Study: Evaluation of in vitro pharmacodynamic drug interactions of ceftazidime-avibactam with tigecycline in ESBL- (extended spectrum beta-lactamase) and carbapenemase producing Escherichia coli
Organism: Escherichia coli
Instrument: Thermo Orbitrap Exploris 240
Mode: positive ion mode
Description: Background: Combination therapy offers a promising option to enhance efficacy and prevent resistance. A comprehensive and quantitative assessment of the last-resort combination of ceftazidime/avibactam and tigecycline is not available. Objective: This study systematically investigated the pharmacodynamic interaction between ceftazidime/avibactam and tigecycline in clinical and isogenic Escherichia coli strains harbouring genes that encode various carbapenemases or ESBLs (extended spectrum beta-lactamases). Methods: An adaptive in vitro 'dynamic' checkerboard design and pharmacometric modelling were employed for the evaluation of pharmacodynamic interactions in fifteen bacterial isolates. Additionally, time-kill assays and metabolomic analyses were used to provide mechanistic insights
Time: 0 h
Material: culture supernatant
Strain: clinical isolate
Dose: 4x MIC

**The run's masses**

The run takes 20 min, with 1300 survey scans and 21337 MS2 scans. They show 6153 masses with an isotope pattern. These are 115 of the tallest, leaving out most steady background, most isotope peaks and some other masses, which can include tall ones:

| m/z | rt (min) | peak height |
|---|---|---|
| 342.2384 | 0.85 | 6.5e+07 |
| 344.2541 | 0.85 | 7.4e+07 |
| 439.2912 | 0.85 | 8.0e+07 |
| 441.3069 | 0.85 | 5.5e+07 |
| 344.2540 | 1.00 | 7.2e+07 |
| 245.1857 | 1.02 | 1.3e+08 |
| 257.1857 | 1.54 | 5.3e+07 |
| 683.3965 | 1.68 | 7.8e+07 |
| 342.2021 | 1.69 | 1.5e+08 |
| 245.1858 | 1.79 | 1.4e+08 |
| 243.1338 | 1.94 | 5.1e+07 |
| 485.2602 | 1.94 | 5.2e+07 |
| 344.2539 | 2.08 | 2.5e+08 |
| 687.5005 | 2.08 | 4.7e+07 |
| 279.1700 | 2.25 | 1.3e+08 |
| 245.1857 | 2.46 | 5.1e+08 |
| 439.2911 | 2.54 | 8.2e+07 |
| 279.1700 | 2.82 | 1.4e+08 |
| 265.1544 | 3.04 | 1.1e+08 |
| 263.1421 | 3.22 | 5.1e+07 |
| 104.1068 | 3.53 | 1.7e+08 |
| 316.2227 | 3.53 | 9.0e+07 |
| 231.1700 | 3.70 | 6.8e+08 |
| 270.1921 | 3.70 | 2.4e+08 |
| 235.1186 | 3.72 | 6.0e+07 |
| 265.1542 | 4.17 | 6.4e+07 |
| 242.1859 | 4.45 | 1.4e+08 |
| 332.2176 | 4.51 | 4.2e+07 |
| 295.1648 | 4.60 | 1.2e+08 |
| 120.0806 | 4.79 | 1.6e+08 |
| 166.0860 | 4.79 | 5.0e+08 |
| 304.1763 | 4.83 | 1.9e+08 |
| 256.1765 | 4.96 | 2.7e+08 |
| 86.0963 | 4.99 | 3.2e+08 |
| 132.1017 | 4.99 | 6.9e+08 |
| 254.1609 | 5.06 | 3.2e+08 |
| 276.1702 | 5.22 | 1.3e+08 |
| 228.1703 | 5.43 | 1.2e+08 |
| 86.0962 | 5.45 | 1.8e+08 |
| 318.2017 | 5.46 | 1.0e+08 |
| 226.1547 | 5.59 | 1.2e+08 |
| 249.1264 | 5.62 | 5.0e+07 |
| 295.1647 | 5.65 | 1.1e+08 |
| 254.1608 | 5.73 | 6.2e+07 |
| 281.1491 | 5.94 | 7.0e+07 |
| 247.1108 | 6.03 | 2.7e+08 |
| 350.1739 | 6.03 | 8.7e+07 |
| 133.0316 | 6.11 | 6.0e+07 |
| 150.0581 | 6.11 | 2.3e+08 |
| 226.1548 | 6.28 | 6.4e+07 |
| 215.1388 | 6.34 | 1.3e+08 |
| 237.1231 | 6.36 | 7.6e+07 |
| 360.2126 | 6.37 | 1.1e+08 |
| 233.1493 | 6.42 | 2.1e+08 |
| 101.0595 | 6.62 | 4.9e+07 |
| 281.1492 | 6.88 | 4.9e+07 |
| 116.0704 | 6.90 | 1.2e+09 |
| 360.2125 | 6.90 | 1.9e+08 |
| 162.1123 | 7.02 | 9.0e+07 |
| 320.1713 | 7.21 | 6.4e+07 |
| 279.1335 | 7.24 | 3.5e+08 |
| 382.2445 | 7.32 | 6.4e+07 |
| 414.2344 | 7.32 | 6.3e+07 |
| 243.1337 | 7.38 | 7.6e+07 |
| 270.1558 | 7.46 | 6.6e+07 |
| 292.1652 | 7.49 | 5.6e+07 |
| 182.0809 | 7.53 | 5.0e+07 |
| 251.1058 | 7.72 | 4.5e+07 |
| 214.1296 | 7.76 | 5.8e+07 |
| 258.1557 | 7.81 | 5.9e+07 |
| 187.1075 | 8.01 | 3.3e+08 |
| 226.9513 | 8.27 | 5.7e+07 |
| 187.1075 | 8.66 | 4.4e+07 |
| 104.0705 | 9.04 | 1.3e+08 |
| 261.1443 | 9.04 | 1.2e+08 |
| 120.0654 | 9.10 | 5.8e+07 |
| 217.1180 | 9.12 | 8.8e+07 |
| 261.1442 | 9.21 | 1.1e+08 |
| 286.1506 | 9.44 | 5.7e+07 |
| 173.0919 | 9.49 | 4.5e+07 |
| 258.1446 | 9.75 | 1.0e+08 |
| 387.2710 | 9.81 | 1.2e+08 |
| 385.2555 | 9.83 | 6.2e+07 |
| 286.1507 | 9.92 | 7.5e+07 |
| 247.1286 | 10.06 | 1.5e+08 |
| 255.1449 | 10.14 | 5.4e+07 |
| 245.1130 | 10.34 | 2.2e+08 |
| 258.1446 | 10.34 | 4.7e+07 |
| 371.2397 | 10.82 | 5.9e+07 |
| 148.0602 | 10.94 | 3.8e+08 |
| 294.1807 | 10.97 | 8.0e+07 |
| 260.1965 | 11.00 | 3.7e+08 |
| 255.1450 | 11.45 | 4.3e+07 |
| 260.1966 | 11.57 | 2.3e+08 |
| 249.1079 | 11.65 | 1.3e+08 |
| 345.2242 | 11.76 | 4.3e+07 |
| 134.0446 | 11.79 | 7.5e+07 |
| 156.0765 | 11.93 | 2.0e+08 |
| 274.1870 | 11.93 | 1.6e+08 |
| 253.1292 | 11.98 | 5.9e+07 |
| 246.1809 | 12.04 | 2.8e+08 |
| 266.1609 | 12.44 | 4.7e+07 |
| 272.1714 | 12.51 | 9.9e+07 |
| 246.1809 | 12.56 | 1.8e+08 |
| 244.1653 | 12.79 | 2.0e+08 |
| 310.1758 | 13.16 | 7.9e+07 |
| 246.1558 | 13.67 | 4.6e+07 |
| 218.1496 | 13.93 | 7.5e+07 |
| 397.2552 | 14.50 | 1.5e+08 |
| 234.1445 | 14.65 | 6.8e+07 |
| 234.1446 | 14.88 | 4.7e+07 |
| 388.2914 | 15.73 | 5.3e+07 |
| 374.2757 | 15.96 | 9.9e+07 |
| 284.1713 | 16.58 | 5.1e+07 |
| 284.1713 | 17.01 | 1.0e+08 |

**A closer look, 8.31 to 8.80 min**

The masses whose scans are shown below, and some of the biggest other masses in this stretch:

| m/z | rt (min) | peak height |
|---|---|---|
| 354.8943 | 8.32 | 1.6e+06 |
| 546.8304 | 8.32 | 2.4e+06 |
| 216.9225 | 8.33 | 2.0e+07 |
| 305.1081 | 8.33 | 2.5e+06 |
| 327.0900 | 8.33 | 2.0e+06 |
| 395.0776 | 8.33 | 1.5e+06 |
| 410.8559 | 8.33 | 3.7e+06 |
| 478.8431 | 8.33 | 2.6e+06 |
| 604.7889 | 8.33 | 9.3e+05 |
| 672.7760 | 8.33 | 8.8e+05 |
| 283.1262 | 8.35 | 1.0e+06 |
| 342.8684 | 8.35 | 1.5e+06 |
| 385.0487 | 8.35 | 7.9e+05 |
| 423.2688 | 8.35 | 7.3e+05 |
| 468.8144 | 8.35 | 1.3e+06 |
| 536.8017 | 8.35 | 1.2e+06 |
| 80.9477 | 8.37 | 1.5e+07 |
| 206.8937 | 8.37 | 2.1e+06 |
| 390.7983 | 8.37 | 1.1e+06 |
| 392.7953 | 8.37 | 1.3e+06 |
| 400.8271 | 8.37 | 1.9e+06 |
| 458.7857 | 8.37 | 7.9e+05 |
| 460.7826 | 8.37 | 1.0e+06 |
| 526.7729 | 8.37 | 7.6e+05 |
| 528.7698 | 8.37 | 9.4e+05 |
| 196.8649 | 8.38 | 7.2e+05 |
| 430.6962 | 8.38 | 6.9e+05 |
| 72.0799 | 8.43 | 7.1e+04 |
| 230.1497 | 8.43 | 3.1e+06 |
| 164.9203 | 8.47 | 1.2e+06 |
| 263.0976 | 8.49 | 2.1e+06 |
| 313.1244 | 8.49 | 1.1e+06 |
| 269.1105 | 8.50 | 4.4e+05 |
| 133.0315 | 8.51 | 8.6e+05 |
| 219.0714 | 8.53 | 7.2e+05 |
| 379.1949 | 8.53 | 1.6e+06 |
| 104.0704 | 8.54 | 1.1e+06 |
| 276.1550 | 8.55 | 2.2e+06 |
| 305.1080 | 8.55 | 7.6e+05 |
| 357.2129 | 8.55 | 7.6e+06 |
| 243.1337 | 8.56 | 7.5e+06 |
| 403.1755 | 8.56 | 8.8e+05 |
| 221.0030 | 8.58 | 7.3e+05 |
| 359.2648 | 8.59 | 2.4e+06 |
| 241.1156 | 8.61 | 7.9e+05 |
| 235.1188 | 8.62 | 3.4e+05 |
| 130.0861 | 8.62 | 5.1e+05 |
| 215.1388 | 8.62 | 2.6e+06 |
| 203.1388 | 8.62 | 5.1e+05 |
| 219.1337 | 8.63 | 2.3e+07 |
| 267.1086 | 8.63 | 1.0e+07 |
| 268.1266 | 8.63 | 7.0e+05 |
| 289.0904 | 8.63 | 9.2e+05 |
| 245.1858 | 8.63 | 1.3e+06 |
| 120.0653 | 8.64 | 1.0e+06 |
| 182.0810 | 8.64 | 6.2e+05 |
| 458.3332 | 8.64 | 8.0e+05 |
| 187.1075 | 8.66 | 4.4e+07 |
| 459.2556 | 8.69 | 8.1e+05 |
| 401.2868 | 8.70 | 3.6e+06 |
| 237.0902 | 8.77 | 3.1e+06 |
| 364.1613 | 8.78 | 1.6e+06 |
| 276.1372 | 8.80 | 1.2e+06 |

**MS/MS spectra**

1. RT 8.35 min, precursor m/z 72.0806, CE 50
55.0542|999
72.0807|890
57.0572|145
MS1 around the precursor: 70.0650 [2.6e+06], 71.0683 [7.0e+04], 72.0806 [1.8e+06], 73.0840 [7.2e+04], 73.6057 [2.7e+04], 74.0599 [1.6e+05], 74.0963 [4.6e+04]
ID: Composition C4H10N+; not identified further. May be an in-source fragment.
Assigned peaks: 55.0542 C4H7+ (NH3 lost); 72.0807 C4H10N+ (precursor)

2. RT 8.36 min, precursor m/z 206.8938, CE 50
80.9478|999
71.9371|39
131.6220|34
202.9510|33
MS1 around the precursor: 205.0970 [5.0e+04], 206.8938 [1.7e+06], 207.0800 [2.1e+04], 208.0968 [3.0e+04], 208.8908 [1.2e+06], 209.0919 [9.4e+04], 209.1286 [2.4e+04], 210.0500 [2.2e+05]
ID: Probably not a sample metabolite as such: salt cluster ion, CHO2Cl2Na4+. This scan alone may not settle the call.

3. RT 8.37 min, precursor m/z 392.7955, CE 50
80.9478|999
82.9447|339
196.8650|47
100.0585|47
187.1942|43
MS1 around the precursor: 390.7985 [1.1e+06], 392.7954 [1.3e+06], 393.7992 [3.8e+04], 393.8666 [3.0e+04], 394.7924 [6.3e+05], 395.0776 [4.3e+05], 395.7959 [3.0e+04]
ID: Reads as inorganic or metal-containing ion.

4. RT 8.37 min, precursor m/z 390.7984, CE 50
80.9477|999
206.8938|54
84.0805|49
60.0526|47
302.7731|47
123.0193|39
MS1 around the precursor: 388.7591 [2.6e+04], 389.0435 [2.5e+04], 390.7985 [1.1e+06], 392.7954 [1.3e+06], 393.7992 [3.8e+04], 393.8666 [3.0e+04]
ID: Reads as inorganic or metal-containing ion. This scan alone may not settle the call.

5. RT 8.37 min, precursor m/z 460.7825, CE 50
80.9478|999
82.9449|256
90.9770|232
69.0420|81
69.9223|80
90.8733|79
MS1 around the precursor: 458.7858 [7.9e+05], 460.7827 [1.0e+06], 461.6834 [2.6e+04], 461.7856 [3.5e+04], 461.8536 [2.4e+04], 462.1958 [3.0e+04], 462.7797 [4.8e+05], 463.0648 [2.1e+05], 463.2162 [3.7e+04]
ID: Reads as inorganic or metal-containing ion. This scan alone may not settle the call.

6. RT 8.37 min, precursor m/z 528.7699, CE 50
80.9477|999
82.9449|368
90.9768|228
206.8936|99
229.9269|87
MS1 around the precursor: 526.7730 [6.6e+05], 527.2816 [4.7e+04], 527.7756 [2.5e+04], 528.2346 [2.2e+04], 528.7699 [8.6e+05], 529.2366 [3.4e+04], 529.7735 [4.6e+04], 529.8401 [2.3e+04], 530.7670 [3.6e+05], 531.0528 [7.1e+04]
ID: Reads as inorganic or metal-containing ion.

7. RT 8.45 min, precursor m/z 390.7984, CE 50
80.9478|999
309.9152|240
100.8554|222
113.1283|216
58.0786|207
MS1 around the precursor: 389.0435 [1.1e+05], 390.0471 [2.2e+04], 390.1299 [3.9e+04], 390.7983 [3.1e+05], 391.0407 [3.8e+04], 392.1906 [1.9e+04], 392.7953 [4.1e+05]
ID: Reads as inorganic or metal-containing ion.

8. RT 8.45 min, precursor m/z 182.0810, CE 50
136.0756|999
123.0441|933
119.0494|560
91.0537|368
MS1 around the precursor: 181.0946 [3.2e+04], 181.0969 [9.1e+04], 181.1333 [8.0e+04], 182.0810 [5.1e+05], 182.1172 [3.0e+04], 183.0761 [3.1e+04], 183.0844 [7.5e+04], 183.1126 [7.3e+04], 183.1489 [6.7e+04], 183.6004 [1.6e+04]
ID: [M+H]+ of C9H11NO3; a weak lead is Tyrosine, NC(Cc1ccc(O)cc1)C(=O)O or something close to it.
Assigned peaks: 91.0537 C7H7+ (C2H5NO3 lost); 119.0494 C8H7O+ (CH5NO2 lost); 123.0441 C7H7O2+ (C2H5NO lost); 136.0756 C8H10NO+ (CH2O2 lost)
Possible structures for C9H11NO3 [M+H]+ (probability): Tyrosine, NC(Cc1ccc(O)cc1)C(=O)O: 43%; o-Tyrosine, NC(Cc1ccccc1O)C(=O)O: 5%; 3-Hydroxyphenylalanine, NC(Cc1cccc(O)c1)C(=O)O: 4%; other: 48%

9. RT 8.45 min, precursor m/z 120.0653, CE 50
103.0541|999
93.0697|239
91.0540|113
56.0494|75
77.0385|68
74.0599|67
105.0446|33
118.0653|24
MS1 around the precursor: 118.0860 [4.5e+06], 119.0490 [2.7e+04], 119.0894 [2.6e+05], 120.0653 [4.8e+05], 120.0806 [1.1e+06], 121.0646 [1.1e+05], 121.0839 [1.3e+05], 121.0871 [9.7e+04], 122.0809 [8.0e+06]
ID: Composition C4H10NO3+; not identified further. The spectrum may be mixed.

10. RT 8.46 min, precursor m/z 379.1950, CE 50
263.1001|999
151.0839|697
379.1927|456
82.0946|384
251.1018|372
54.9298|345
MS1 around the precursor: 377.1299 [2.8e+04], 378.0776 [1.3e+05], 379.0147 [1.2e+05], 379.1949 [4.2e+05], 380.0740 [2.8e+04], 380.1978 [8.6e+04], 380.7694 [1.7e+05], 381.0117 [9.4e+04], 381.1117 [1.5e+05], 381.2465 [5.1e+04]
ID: C16H28N4NaO5+; most likely C16H28N4O5 as [M+Na]+. No structure assigned. This scan alone may not settle the call.
Assigned peaks: 151.0839 C6H12N2NaO+; 251.1018 C12H15N2O4+; 263.1001 C11H16N2NaO4+ (C5H12N2O lost); 379.1927 C16H28N4NaO5+ (precursor)
Possible structures for C16H28N4O5 [M+Na]+ (probability): PyroGlu-Val-Lys, CC(C)C(NC(=O)C1CCC(=O)N1)C(=O)NC(CCCCN)C(=O)O: 19%; CC(C)C1NC(=O)C(CCC(=O)NC(CCCCN)C(=O)O)NC1=O (in silico): 3%; other: 78%

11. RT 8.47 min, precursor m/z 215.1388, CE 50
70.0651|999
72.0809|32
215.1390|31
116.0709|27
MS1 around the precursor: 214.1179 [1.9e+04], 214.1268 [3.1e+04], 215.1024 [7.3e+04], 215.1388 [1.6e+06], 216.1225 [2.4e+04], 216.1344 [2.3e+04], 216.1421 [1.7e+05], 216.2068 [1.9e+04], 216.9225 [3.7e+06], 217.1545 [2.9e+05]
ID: Likely H-Pro-Val-OH, CC(C)C(NC(=O)C1CCCN1)C(=O)O or a close isomer (C10H18N2O3, [M+H]+). Likely class: Carboxylic acids and derivatives.
Assigned peaks: 70.0651 C4H8N+ (C6H11NO3 lost); 215.1390 C10H19N2O3+ (precursor)

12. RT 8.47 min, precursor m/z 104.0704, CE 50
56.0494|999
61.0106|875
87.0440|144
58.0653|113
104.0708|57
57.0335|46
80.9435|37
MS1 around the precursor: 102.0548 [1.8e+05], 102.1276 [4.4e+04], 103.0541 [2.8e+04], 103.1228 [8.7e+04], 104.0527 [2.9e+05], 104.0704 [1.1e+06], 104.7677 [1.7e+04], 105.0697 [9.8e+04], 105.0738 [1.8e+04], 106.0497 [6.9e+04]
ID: C4H10NO2+; most likely C4H9NO2 as [M+H]+. No structure assigned.
Assigned peaks: 56.0494 C3H6N+ (CH4O2 lost); 57.0335 C3H5O+ (CH5NO lost); 58.0653 C3H8N+ (CH2O2 lost); 87.0440 C4H7O2+ (NH3 lost); 104.0708 C4H10NO2+ (precursor)
Possible structures for C4H9NO2 [M+H]+ (probability): (3-aminooxetan-3-yl)methanol, NC1(CO)COC1: 11%; other: 89%

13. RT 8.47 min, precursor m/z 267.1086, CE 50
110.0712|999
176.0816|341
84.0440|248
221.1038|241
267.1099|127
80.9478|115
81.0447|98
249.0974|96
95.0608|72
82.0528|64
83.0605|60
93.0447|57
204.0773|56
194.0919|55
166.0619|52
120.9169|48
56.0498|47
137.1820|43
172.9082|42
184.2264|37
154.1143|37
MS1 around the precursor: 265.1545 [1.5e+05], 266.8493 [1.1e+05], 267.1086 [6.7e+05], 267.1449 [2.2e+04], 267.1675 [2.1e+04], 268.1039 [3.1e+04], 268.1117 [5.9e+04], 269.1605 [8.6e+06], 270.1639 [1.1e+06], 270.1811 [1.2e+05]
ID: [M+H]+ of C11H14N4O4; a weak lead is O=C1CCC(C(=O)NC(Cc2cnc[nH]2)C(=O)O)N1 or something close to it.
Assigned peaks: 56.0498 C3H6N+; 81.0447 C4H5N2+ (C7H10N2O4 lost); 83.0605 C4H7N2+ (C7H8N2O4 lost); 84.0440 C4H6NO+ (C7H9N3O3 lost); 93.0447 C5H5N2+ (C6H10N2O4 lost); 95.0608 C5H7N2+ (C6H8N2O4 lost); 110.0712 C5H8N3+ (C6H7NO4 lost); 176.0816 C9H10N3O+ (C2H5NO3 lost); 194.0919 C9H12N3O2+ (C2H3NO2 lost); 204.0773 C10H10N3O2+ (CH5NO2 lost); 221.1038 C10H13N4O2+ (CH2O2 lost); 249.0974 C11H13N4O3+ (H2O lost); 267.1099 C11H15N4O4+ (precursor)
Possible structures for C11H14N4O4 [M+H]+ (probability): O=C1CCC(C(=O)NC(Cc2cnc[nH]2)C(=O)O)N1: 36%; other: 64%

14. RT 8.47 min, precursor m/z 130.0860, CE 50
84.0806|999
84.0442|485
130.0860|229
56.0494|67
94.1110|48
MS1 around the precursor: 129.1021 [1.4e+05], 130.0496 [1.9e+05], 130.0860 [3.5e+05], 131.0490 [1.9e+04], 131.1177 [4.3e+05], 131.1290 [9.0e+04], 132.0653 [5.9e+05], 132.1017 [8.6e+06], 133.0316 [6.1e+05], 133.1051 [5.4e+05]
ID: Tentatively Pipecolic acid, O=C(O)C1CCCCN1 (C6H11NO2, [M+H]+).
Assigned peaks: 56.0494 C3H6N+ (C3H6O2 lost); 84.0442 C4H6NO+ (C2H6O lost); 84.0806 C5H10N+ (CH2O2 lost); 130.0860 C6H12NO2+ (precursor)
Possible structures for C6H11NO2 [M+H]+ (probability): Pipecolic acid, O=C(O)C1CCCCN1: 70%; other: 30%

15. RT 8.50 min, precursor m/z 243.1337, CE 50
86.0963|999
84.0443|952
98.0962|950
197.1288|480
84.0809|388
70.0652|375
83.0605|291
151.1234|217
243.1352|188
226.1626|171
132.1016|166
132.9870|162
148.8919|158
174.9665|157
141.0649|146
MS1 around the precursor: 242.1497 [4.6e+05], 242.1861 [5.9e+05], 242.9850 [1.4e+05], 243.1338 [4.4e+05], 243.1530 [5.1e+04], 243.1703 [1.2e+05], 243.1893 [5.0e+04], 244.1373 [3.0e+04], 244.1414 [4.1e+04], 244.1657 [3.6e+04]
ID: C11H19N2O4+; most likely C11H18N2O4 as [M+H]+. No structure assigned. This scan alone may not settle the call.
Assigned peaks: 70.0652 C4H8N+ (C7H11NO4 lost); 83.0605 C4H7N2+ (C7H12O4 lost); 84.0443 C4H6NO+ (C7H13NO3 lost); 84.0809 C5H10N+ (C6H9NO4 lost); 86.0963 C5H12N+ (C6H7NO4 lost); 98.0962 C6H12N+ (C5H7NO4 lost); 132.1016 C6H14NO2+ (C5H5NO2 lost); 141.0649 C6H9N2O2+ (C5H10O2 lost); 151.1234 C9H15N2+ (C2H4O4 lost); 197.1288 C10H17N2O2+ (CH2O2 lost); 243.1352 C11H19N2O4+ (precursor)

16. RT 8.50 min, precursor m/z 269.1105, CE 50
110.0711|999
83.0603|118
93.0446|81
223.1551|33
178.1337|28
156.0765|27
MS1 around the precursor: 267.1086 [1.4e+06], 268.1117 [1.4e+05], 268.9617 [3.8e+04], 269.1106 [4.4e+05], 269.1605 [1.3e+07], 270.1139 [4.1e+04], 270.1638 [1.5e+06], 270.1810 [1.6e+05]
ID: Composition C10H18N2NaO5+; not identified further. Another ion of the same compound would help confirm this. The spectrum may be mixed.

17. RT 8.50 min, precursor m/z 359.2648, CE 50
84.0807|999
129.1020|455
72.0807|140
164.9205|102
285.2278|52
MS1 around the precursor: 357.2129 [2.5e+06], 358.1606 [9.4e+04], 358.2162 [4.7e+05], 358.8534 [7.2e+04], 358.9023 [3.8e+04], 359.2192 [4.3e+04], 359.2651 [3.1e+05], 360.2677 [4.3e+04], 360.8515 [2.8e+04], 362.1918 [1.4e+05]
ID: Ion formula probably C17H35N4O4+.
Assigned peaks: 72.0807 C4H10N+; 84.0807 C5H10N+; 129.1020 C6H13N2O+; 285.2278 C14H29N4O2+ (C3H6O2 lost)

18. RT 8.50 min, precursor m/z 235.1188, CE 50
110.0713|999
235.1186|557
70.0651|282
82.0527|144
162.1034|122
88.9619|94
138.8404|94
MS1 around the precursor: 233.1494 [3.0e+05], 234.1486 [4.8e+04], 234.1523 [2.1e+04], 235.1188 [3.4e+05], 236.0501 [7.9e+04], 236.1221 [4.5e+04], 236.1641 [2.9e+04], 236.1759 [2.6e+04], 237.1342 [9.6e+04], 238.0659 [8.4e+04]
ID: Likely Cyclo(his-pro), O=C1C(Cc2cnc[nH]2)N=C(O)C2CCCN12 (C11H14N4O2, [M+H]+).
Assigned peaks: 70.0651 C4H8N+ pyrrolinium (proline/pyrrolidine immonium); 110.0713 C5H8N3+ histidine immonium; 235.1186 C11H15N4O2+ (precursor)
Possible structures for C11H14N4O2 [M+H]+ (probability): Cyclo(his-pro), O=C1C(Cc2cnc[nH]2)N=C(O)C2CCCN12: 84%; other: 16%

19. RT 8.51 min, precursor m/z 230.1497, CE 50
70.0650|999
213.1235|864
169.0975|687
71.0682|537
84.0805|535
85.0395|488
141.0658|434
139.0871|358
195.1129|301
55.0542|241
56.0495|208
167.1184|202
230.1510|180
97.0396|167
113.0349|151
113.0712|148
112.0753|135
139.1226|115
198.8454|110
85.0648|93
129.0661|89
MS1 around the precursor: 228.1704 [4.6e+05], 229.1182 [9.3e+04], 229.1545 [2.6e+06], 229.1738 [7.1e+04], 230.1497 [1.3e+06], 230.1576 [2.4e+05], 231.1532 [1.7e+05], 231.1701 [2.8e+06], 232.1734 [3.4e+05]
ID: Ion formula probably C10H20N3O3+.
Assigned peaks: 55.0542 C4H7+ (C6H13N3O3 lost); 56.0495 C3H6N+ (C7H14N2O3 lost); 70.0650 C4H8N+ (C6H12N2O3 lost); 84.0805 C5H10N+ (C5H10N2O3 lost); 85.0395 C3H5N2O+ (C7H15NO2 lost); 85.0648 C5H9O+ (C5H11N3O2 lost); 97.0396 C4H5N2O+ (C6H15NO2 lost); 112.0753 C6H10NO+ (C4H10N2O2 lost); 113.0349 C4H5N2O2+ (C6H15NO lost); 113.0712 C5H9N2O+ (C5H11NO2 lost); 129.0661 C5H9N2O2+ (C5H11NO lost); 139.0871 C7H11N2O+ (C3H9NO2 lost); 139.1226 C8H15N2+ (C2H5NO3 lost); 141.0658 C6H9N2O2+ (C4H11NO lost); 167.1184 C9H15N2O+ (CH5NO2 lost); 169.0975 C8H13N2O2+ (C2H7NO lost); 195.1129 C10H15N2O2+ (H2O + NH3 lost); 213.1235 C10H17N2O3+ (NH3 lost); 230.1510 C10H20N3O3+ (precursor)

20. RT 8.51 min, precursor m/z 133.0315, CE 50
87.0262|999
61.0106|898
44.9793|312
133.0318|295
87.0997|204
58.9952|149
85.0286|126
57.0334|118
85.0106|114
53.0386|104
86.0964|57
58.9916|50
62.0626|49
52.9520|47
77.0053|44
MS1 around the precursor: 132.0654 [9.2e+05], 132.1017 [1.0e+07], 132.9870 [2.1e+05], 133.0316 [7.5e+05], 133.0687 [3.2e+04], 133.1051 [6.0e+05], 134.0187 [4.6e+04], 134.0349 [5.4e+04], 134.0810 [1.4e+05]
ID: C5H9O2S+; most likely C5H8O2S as [M+H]+. No structure assigned. The spectrum may be mixed.
Assigned peaks: 44.9793 CHS+ (C4H8O2 lost); 53.0386 C4H5+ (CH4O2S lost); 57.0334 C3H5O+ (C2H4OS lost); 58.9952 C2H3S+ (C3H6O2 lost); 61.0106 C2H5S+ (C3H4O2 lost); 77.0053 C2H5OS+ (C3H4O lost); 85.0106 C4H5S+ (CH4O2 lost); 85.0286 C4H5O2+ (CH4S lost); 87.0262 C4H7S+ (CH2O2 lost); 133.0318 C5H9O2S+ (precursor)
Possible structures for C5H8O2S [M+H]+ (probability): 3-methylsulfanyloxolan-2-one, CSC1CCOC1=O: 19%; other: 81%

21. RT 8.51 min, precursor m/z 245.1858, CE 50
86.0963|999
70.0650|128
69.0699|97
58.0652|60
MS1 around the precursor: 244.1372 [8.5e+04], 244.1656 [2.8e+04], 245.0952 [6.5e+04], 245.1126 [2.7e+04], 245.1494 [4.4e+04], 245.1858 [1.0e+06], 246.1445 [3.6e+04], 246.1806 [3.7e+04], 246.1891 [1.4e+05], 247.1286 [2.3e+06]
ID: [M+H]+ of C12H24N2O3; a weak lead is H-Leu-Ile-OH, CCC(C)C(NC(=O)C(N)CC(C)C)C(=O)O or something close to it.
Assigned peaks: 58.0652 C3H8N+ (C9H17NO3 lost); 69.0699 C5H9+ (C7H16N2O3 lost); 70.0650 C4H8N+ (C8H17NO3 lost); 86.0963 C5H12N+ (C7H13NO3 lost)

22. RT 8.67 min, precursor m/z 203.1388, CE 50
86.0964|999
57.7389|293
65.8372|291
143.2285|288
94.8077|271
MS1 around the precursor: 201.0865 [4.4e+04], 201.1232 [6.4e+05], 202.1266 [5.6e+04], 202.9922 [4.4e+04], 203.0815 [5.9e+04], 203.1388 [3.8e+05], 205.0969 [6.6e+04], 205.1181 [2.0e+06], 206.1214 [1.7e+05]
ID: Composition C9H19N2O3+; not identified further. This scan alone may not settle the call. Much of the strong signal is not assigned to this ion.

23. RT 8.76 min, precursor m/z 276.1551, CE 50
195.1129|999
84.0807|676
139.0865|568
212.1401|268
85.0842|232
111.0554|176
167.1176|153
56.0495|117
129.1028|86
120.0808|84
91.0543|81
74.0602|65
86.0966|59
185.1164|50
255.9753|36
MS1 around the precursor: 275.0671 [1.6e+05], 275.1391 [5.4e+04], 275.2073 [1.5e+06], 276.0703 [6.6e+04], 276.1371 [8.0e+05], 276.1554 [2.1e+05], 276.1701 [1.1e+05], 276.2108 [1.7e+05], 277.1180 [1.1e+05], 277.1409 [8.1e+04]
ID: Ion formula probably C11H22N3O5+. The spectrum may be mixed.
Assigned peaks: 56.0495 C3H6N+; 74.0602 C3H8NO+; 84.0807 C5H10N+ (C6H12N2O5 lost); 86.0966 C5H12N+ (C6H10N2O5 lost); 91.0543 C7H7+; 111.0554 C5H7N2O+ (C6H15NO4 lost); 120.0808 C8H10N+; 129.1028 C6H13N2O+ (C5H9NO4 lost); 139.0865 C7H11N2O+ (C4H11NO4 lost); 167.1176 C9H15N2O+ (C2H7NO4 lost); 185.1164 C10H17O3+ (CH5N3O2 lost); 195.1129 C10H15N2O2+; 212.1401 C10H18N3O2+ (CH2O2 + H2O lost)

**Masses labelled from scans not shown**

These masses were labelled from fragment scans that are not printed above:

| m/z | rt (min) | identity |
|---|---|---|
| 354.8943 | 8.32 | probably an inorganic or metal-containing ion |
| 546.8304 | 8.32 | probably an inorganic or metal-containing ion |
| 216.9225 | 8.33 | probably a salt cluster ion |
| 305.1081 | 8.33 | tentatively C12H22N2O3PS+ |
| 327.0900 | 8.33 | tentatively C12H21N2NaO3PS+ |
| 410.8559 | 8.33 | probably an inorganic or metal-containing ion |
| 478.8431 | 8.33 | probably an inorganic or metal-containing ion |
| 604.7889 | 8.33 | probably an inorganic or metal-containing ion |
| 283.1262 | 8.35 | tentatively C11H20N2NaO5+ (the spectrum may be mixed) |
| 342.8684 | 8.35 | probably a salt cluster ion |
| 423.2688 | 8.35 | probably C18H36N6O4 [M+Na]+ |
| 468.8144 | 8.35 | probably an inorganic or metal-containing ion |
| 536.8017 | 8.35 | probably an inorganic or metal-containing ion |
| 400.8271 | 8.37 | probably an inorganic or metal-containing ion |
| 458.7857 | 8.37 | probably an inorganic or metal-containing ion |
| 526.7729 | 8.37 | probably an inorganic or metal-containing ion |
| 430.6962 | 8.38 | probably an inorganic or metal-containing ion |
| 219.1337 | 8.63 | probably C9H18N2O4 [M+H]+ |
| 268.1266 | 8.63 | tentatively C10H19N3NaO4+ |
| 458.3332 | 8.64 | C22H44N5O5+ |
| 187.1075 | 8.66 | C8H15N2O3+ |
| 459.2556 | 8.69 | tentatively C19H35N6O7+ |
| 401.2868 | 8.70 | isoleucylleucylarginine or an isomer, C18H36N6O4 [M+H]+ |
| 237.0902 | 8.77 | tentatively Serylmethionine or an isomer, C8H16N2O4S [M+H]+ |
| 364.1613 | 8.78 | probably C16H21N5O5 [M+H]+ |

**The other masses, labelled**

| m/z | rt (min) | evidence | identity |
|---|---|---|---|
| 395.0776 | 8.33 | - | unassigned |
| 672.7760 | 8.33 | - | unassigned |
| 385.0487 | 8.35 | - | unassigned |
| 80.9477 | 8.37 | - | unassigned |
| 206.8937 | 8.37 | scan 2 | probably a salt cluster ion |
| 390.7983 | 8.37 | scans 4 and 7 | probably an inorganic or metal-containing ion |
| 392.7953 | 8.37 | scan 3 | probably an inorganic or metal-containing ion |
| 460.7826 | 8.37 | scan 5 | probably an inorganic or metal-containing ion |
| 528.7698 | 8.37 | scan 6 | probably an inorganic or metal-containing ion |
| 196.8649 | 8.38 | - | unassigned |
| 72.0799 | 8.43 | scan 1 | C4H10N+ |
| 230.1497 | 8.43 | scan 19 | tentatively C10H20N3O3+ |
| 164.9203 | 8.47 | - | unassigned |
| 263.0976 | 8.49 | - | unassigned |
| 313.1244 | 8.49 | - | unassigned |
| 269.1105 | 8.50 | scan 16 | probably C10H18N2NaO5+ (the spectrum may be mixed) |
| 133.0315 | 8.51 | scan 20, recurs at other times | probably C5H8O2S [M+H]+ (the spectrum may be mixed) (perhaps background, or a peak's tail) |
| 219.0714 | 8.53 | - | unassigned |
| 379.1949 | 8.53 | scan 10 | probably C16H28N4O5 [M+Na]+ |
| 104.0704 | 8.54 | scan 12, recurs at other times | probably C4H9NO2 [M+H]+ (perhaps background, or a peak's tail) |
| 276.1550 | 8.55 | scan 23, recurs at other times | tentatively C11H22N3O5+ (the spectrum may be mixed) (perhaps background, or a peak's tail) |
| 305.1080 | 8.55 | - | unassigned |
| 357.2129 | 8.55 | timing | probably [M+H]+ of the molecule that gives 379.1949 (C16H28N4O5) |
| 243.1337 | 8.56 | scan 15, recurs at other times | probably C11H18N2O4 [M+H]+ (perhaps background, or a peak's tail) |
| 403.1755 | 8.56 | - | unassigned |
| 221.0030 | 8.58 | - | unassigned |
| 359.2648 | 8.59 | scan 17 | tentatively C17H35N4O4+ |
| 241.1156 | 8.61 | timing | probably [M+Na]+ of the molecule that gives 219.1337 (C9H18N2O4) |
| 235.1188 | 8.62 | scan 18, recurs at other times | likely Cyclo(his-pro), C11H14N4O2 [M+H]+ (perhaps background, or a peak's tail) |
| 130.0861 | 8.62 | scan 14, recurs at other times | tentatively Pipecolic acid, C6H11NO2 [M+H]+ (perhaps background, or a peak's tail) |
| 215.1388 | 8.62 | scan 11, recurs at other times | likely H-Pro-Val-OH or an isomer, C10H18N2O3 [M+H]+ (perhaps background, or a peak's tail) |
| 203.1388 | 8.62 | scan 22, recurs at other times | probably C9H19N2O3+ (the spectrum may be mixed) (perhaps background, or a peak's tail) |
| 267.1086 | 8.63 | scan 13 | tentatively O=C1CCC(C(=O)NC(Cc2cnc[nH]2)C(=O)O)N1 or an isomer, C11H14N4O4 [M+H]+ |
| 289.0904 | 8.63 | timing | probably [M+Na]+ of the molecule that gives 267.1086 (tentatively O=C1CCC(C(=O)NC(Cc2cnc[nH]2)C(=O)O)N1 or an isomer) |
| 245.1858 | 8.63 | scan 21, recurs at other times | tentatively H-Leu-Ile-OH or an isomer, C12H24N2O3 [M+H]+ (perhaps background, or a peak's tail) |
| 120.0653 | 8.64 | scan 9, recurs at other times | probably C4H10NO3+ (the spectrum may be mixed) (perhaps background, or a peak's tail) |
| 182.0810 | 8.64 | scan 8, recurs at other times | tentatively Tyrosine or an isomer, C9H11NO3 [M+H]+ (perhaps background, or a peak's tail) |
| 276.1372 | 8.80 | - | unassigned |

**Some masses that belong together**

- At 8.53 min, 2 masses probably come from one molecule, C16H28N4O5: 379.1949 [M+Na]+ and 357.2129 [M+H]+.
- At 8.63 min, 2 masses probably come from one molecule, tentatively O=C1CCC(C(=O)NC(Cc2cnc[nH]2)C(=O)O)N1 or an isomer (C11H14N4O4): 267.1086 [M+H]+ and 289.0904 [M+Na]+.
- At 8.63 min, 2 masses probably come from one molecule, C9H18N2O4: 219.1337 [M+H]+ and 241.1156 [M+Na]+.